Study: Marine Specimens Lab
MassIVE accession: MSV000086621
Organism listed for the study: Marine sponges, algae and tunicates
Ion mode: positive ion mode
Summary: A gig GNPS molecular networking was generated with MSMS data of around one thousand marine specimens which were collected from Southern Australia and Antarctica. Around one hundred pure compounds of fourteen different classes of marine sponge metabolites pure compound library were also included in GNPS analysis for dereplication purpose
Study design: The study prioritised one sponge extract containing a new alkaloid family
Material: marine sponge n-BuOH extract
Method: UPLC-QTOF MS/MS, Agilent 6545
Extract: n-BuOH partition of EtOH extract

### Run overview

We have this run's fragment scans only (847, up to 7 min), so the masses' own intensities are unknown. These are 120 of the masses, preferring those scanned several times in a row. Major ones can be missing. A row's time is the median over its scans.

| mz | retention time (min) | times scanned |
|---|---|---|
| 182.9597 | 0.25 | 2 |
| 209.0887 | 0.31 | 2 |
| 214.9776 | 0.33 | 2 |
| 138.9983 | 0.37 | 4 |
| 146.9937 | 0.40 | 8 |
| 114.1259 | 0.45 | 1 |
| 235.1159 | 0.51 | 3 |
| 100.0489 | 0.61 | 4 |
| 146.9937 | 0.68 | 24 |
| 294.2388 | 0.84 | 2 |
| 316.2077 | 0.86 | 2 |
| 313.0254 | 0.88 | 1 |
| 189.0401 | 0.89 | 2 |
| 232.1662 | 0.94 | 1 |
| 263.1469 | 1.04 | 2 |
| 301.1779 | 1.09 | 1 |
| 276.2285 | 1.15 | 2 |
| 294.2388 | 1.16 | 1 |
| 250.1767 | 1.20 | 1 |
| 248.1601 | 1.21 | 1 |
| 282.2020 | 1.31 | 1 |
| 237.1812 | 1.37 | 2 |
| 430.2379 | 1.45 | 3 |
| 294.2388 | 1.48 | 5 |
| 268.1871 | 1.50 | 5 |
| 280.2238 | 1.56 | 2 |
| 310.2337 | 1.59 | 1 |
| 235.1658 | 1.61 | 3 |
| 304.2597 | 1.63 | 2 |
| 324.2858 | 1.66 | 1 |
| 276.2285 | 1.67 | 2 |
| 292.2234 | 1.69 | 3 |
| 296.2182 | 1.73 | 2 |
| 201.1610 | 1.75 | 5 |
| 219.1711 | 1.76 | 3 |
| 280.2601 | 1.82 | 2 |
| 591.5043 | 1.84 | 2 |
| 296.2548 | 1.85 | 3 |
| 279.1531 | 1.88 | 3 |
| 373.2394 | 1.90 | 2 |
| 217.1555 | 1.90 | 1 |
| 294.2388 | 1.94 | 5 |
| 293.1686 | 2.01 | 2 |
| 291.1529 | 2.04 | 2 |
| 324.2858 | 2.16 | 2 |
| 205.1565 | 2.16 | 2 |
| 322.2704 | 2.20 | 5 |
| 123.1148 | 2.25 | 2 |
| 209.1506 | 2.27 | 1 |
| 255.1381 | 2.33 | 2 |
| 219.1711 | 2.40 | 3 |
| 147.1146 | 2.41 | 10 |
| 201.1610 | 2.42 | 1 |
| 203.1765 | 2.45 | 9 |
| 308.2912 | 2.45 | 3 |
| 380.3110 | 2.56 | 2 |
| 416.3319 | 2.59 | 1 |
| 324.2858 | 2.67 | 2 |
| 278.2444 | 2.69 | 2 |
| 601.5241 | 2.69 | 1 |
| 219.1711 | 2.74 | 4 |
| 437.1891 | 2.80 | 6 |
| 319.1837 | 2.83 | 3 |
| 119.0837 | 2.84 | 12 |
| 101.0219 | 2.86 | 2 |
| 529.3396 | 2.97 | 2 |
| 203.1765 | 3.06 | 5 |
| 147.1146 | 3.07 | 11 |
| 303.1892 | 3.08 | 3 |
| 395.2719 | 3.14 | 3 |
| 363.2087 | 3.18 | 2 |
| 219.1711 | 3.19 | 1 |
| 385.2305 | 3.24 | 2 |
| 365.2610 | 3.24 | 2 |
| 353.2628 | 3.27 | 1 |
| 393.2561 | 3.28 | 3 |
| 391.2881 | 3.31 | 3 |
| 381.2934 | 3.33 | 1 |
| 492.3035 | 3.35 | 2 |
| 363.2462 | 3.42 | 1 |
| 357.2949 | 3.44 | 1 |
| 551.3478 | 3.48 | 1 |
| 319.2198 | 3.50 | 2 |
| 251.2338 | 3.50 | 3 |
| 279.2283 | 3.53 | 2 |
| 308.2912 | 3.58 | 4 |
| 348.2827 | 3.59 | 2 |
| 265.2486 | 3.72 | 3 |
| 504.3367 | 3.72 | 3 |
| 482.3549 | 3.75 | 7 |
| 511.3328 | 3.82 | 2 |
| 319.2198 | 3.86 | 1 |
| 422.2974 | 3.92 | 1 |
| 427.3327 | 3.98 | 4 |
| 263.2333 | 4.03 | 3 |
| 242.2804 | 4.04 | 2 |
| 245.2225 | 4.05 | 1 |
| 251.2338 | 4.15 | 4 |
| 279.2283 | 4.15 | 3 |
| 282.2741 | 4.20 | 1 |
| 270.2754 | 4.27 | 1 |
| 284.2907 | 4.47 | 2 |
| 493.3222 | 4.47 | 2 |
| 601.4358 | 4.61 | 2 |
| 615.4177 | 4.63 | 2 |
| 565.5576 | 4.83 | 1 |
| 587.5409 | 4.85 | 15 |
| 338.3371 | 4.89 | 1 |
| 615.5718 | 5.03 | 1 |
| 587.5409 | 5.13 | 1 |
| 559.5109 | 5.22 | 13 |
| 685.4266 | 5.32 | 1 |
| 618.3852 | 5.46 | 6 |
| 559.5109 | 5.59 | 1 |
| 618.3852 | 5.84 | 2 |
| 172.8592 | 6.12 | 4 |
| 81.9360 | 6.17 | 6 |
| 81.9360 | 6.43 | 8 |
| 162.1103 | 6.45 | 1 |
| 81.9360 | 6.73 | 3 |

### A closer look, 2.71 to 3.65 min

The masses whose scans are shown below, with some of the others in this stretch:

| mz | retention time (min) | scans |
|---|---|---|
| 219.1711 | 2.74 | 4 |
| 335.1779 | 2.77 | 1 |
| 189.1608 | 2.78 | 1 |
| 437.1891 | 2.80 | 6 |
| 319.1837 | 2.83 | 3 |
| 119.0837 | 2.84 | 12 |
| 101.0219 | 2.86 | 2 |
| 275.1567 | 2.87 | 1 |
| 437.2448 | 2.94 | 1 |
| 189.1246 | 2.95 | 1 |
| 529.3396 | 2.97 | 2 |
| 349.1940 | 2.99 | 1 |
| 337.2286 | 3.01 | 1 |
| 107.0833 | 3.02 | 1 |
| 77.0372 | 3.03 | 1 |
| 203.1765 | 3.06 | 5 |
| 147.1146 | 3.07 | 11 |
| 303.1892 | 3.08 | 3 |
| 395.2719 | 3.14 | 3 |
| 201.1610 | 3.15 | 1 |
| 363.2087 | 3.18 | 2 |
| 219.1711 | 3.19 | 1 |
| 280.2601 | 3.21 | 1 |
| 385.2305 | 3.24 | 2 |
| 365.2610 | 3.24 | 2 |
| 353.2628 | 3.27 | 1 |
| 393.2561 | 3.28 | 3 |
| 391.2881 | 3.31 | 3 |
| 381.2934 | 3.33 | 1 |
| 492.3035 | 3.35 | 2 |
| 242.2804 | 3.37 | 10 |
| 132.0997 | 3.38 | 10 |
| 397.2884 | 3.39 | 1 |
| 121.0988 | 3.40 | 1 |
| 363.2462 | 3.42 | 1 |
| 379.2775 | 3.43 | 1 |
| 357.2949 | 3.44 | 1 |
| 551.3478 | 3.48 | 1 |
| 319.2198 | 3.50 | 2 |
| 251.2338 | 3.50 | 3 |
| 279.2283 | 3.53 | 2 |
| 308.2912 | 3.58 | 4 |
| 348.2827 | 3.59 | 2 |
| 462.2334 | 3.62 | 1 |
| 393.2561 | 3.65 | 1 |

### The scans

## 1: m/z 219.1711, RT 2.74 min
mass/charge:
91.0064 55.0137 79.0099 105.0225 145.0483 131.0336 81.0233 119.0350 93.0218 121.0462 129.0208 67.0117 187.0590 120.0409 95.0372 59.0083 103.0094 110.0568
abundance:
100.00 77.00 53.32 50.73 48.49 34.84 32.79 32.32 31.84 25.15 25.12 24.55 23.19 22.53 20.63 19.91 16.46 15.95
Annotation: Not annotated.

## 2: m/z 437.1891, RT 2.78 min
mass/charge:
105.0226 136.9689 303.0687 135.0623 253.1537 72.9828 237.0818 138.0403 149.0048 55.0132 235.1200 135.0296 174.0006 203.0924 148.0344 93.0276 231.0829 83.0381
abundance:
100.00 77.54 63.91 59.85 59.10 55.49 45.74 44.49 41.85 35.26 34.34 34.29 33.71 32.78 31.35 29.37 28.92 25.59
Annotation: Best ion formula, uncertain: C24H30NaO6+. This scan alone may not settle the call. Much of the strong signal is not assigned to this ion.

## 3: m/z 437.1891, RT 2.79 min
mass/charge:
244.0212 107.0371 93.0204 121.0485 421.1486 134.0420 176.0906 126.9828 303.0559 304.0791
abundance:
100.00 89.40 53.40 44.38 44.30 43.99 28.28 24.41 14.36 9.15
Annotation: Best ion formula, uncertain: C24H30NaO6+. This scan alone may not settle the call. Much of the strong signal is not assigned to this ion.

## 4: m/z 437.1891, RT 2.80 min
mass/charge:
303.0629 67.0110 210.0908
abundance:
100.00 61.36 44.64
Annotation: Best ion formula, uncertain: C24H30NaO6+. This scan alone may not settle the call.

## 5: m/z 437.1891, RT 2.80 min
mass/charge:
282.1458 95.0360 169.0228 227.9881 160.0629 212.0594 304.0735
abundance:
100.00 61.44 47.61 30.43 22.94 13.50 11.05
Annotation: Best ion formula, uncertain: C24H30NaO6+. This scan alone may not settle the call.

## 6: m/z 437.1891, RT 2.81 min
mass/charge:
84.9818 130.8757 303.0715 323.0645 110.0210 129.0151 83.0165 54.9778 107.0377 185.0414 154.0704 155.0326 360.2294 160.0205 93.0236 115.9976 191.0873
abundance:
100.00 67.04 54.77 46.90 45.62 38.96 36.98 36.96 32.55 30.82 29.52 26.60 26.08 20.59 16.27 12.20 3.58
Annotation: Best ion formula, uncertain: C24H30NaO6+. This scan alone may not settle the call. Much of the strong signal is not assigned to this ion.

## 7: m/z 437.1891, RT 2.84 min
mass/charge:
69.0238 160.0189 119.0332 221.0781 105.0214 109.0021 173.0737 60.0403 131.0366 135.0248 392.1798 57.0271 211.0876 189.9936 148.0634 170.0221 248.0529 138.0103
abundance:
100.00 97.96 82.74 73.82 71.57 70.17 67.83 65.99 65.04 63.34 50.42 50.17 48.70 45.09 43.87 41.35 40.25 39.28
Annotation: Best ion formula, uncertain: C24H30NaO6+. This scan alone may not settle the call. Much of the strong signal is not assigned to this ion.

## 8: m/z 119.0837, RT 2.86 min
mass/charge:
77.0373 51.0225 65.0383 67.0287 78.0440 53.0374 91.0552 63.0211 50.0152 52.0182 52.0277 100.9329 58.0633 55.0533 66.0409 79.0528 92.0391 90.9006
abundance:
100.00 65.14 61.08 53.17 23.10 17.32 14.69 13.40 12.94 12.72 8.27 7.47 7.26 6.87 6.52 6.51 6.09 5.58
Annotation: Composition C9H11+; not identified further.
Peaks:
  51.0225 C4H3+ (loss of C5H8)
  53.0374 C4H5+ (loss of C5H6)
  55.0533 C4H7+ (loss of C5H4)
  65.0383 C5H5+ (loss of C4H6)
  77.0373 C6H5+ (loss of C3H6)
  79.0528 C6H7+ (loss of C3H4)
  91.0552 C7H7+ (loss of C2H4)

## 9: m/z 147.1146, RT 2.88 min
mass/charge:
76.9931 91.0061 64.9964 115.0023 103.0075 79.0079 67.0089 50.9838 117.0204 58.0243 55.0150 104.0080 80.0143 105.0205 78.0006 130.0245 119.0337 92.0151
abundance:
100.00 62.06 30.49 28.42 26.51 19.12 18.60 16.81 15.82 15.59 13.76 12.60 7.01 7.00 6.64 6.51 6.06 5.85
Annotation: Not annotated.

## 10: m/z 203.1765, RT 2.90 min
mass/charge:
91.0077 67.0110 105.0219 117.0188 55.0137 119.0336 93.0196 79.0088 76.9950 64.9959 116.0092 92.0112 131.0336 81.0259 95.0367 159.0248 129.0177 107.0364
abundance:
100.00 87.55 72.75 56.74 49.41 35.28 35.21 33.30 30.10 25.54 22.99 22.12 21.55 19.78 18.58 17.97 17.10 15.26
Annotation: Unknown.

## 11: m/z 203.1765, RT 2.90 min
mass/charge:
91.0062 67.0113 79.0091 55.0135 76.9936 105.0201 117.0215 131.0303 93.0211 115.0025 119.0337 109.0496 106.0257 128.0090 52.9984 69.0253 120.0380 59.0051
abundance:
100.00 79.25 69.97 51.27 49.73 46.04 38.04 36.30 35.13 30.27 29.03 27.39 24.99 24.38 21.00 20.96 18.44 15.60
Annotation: Unknown.

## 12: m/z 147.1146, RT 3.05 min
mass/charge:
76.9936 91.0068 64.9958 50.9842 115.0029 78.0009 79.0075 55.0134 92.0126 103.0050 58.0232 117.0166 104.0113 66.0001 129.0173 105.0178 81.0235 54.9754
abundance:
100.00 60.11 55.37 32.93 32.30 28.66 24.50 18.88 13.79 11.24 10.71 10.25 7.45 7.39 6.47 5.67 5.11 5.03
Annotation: No confident match or formula.

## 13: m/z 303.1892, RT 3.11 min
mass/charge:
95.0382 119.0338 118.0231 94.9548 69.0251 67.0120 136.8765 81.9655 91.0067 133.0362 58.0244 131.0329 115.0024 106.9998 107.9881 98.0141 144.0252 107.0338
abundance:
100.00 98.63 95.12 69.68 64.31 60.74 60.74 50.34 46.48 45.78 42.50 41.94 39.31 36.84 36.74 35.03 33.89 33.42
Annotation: Small ions: 115.0024 C4H3O4+.

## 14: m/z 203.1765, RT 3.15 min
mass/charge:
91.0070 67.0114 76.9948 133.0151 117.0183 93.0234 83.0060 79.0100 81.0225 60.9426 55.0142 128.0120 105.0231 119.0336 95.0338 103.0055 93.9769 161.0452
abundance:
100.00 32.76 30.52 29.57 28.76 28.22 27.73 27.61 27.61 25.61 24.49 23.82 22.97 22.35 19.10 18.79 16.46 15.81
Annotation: Not annotated.

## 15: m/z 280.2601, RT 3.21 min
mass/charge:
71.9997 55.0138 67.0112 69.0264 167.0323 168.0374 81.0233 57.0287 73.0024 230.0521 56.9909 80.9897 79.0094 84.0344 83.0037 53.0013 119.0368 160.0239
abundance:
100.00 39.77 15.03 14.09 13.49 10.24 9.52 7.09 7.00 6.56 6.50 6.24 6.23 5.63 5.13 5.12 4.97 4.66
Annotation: Best ion formula, uncertain: C18H34NO+. This scan alone may not settle the call.

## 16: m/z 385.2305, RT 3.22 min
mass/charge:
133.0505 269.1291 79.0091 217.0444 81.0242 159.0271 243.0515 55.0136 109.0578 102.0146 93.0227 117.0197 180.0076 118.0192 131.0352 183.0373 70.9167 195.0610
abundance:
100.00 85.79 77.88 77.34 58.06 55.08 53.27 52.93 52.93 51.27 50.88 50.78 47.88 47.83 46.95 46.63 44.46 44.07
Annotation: No annotation.

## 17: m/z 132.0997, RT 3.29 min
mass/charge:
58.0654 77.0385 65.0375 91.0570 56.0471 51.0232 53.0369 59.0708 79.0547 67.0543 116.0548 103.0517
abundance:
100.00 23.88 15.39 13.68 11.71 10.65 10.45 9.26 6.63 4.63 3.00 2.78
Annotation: Small ions: 58.0654 C3H8N+.

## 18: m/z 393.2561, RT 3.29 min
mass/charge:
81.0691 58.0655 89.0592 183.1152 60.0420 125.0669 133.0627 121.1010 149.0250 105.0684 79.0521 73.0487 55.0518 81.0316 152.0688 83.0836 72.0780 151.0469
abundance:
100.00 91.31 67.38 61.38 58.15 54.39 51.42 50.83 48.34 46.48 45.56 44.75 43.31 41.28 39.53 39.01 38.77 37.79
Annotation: Small ions: 121.1010 C9H13+, 89.0592 C4H9O2+, 58.0655 C3H8N+. Often a marker: 89.0592 (polyethylene glycol unit); isomers are possible.

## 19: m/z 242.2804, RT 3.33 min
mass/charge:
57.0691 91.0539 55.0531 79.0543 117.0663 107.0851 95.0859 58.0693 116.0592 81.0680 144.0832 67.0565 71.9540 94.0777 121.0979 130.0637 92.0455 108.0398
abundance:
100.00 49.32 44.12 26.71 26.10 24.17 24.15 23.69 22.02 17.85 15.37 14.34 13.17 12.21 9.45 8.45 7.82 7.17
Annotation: Not annotated.

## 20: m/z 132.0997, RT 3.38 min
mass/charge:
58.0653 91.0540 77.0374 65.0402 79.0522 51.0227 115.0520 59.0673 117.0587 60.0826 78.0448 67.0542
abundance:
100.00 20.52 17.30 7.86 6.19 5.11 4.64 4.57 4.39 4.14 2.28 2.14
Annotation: Small ions: 58.0653 C3H8N+.

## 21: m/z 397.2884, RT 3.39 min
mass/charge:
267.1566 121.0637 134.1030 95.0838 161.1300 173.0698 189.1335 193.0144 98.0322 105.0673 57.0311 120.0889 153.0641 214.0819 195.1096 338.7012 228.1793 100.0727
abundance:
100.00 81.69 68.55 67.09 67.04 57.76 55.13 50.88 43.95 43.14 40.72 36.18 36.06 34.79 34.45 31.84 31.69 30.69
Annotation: No confident match or formula.

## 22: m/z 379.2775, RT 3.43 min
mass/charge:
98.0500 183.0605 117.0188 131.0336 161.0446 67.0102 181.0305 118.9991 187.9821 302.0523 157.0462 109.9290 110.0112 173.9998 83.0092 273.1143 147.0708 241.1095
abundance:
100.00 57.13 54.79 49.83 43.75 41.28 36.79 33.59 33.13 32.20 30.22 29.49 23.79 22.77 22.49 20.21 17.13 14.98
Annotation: Best ion formula, uncertain: C21H40NaO4+. This ion alone may not settle the call. Much of the strong signal is not assigned to this ion.

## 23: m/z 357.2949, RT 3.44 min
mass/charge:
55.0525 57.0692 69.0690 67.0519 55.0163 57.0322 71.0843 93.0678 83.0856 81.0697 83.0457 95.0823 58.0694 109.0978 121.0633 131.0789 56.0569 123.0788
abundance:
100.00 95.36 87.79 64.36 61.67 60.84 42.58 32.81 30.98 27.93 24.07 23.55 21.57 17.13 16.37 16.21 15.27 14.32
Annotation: Small ions: 83.0856 C6H11+, 81.0697 C6H9+, 71.0843 C5H11+, 69.0690 C5H9+, 57.0692 C4H9+, 57.0322 C3H5O+, 55.0163 C3H3O+.

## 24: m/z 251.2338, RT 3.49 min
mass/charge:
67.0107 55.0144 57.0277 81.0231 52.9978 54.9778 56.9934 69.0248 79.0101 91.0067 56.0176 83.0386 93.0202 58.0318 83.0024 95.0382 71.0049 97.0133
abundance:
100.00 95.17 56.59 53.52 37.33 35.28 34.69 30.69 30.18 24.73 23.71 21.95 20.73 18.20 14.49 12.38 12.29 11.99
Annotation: Best ion formula, uncertain: C17H31O+. This scan alone may not settle the call. Much of the strong signal is not assigned to this ion.

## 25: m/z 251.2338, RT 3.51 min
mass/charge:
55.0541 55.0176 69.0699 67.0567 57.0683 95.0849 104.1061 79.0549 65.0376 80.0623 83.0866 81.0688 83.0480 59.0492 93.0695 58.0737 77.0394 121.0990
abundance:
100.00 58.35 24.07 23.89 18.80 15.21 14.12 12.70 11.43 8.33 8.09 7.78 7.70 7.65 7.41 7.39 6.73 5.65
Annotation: Composition C17H31O+; not identified further.
Peaks:
  55.0176 C3H3O+
  55.0541 C4H7+
  57.0683 C4H9+
  59.0492 C3H7O+
  65.0376 C5H5+
  69.0699 C5H9+
  77.0394 C6H5+
  79.0549 C6H7+
  81.0688 C6H9+
  83.0480 C5H7O+
  83.0866 C6H11+
  93.0695 C7H9+
  95.0849 C7H11+
Structure candidates for C17H30O [M+H]+, most likely first:
  heptadeca-1,16-dien-3-one, C=CCCCCCCCCCCCCC(=O)C=C: 35%
  heptadeca-2,12-dienal, CCCCC=CCCCCCCCCC=CC=O: 6%
  heptadeca-5,16-dien-7-one, C=CCCCCCCCCC(=O)C=CCCCC: 4%
  heptadeca-12,14,16-trien-6-ol, C=CC=CC=CCCCCCC(O)CCCCC: 3%
  none of these: 52%

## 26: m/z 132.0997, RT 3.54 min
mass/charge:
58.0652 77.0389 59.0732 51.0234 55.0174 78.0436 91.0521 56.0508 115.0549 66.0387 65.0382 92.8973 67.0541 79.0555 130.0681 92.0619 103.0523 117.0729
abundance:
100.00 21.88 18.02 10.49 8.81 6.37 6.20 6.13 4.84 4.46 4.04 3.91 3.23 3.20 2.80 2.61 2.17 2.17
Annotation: Small ions: 58.0652 C3H8N+.

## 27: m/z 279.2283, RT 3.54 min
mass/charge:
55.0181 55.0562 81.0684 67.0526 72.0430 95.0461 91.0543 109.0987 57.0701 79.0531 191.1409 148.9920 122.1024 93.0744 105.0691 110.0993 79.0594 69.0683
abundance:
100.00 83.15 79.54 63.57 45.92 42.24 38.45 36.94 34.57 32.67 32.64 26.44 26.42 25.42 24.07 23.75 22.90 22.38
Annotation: Composition C18H31O2+; not identified further. This scan alone may not settle the call. Much of the strong signal is not assigned to this ion.

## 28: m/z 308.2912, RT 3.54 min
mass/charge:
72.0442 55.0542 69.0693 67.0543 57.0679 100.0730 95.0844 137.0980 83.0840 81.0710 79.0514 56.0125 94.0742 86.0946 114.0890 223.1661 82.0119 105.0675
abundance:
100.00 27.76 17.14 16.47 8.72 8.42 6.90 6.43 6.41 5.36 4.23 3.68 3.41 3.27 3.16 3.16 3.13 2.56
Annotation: A weak lead: FA 18:2 amide of dimethylamine, C20H37NO, [M+H]+.
Peaks:
  55.0542 C4H7+
  67.0543 C5H7+
  69.0693 C5H9+
  72.0442 C3H6NO+
  81.0710 C6H9+
  83.0840 C6H11+
  95.0844 C7H11+

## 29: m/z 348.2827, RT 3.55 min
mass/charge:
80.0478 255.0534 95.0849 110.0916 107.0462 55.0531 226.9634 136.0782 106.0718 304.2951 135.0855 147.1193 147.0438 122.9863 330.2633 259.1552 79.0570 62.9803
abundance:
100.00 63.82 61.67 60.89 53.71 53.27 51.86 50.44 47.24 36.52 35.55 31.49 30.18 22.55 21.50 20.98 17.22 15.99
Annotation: Neutral losses: CO2 to 304.2951. Small ions: 55.0531 C4H7+.

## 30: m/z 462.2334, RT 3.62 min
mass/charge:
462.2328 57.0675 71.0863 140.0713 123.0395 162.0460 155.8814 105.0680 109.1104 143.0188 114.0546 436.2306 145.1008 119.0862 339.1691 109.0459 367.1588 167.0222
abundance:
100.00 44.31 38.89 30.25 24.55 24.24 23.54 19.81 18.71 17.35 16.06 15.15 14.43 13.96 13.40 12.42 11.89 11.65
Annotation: Small ions: 119.0862 C9H11+, 71.0863 C5H11+.

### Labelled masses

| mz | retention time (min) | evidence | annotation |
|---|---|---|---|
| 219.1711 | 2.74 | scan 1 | unassigned |
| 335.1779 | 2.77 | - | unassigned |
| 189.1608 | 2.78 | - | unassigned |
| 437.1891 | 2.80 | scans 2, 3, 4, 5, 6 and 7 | tentatively C24H30NaO6+ (the spectrum may be mixed) |
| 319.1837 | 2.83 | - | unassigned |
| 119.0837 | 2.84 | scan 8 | C9H11+ |
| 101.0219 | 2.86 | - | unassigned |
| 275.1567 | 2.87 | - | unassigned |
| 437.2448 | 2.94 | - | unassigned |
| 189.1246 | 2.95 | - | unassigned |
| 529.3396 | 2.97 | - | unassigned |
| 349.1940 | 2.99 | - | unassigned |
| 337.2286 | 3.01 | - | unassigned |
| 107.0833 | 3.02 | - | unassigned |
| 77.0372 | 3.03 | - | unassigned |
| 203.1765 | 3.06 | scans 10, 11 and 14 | unassigned |
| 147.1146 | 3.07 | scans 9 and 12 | unassigned |
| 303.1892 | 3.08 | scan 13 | unassigned |
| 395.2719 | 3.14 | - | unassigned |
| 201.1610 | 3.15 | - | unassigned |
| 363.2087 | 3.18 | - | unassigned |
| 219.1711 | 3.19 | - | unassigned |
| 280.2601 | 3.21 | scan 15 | tentatively C18H34NO+ |
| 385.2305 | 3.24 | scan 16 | unassigned |
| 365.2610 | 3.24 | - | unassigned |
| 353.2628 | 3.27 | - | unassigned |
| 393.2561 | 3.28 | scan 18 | unassigned |
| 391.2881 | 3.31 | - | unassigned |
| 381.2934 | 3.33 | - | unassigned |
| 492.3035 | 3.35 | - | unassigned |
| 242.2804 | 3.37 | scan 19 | unassigned |
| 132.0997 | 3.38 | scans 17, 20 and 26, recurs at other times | unassigned (perhaps background, or a peak's tail) |
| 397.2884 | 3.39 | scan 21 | unassigned |
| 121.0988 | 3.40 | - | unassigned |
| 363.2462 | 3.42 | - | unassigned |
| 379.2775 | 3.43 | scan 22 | tentatively C21H40NaO4+ (the spectrum may be mixed) |
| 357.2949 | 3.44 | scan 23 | unassigned |
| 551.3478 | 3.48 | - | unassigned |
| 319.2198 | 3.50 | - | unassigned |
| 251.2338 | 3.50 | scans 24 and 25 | tentatively C17H31O+ (the spectrum may be mixed) |
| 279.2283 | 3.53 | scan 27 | probably C18H31O2+ (the spectrum may be mixed) |
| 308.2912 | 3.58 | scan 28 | tentatively FA 18:2 amide of dimethylamine, C20H37NO [M+H]+ |
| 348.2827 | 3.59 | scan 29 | unassigned |
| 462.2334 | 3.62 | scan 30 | unassigned |
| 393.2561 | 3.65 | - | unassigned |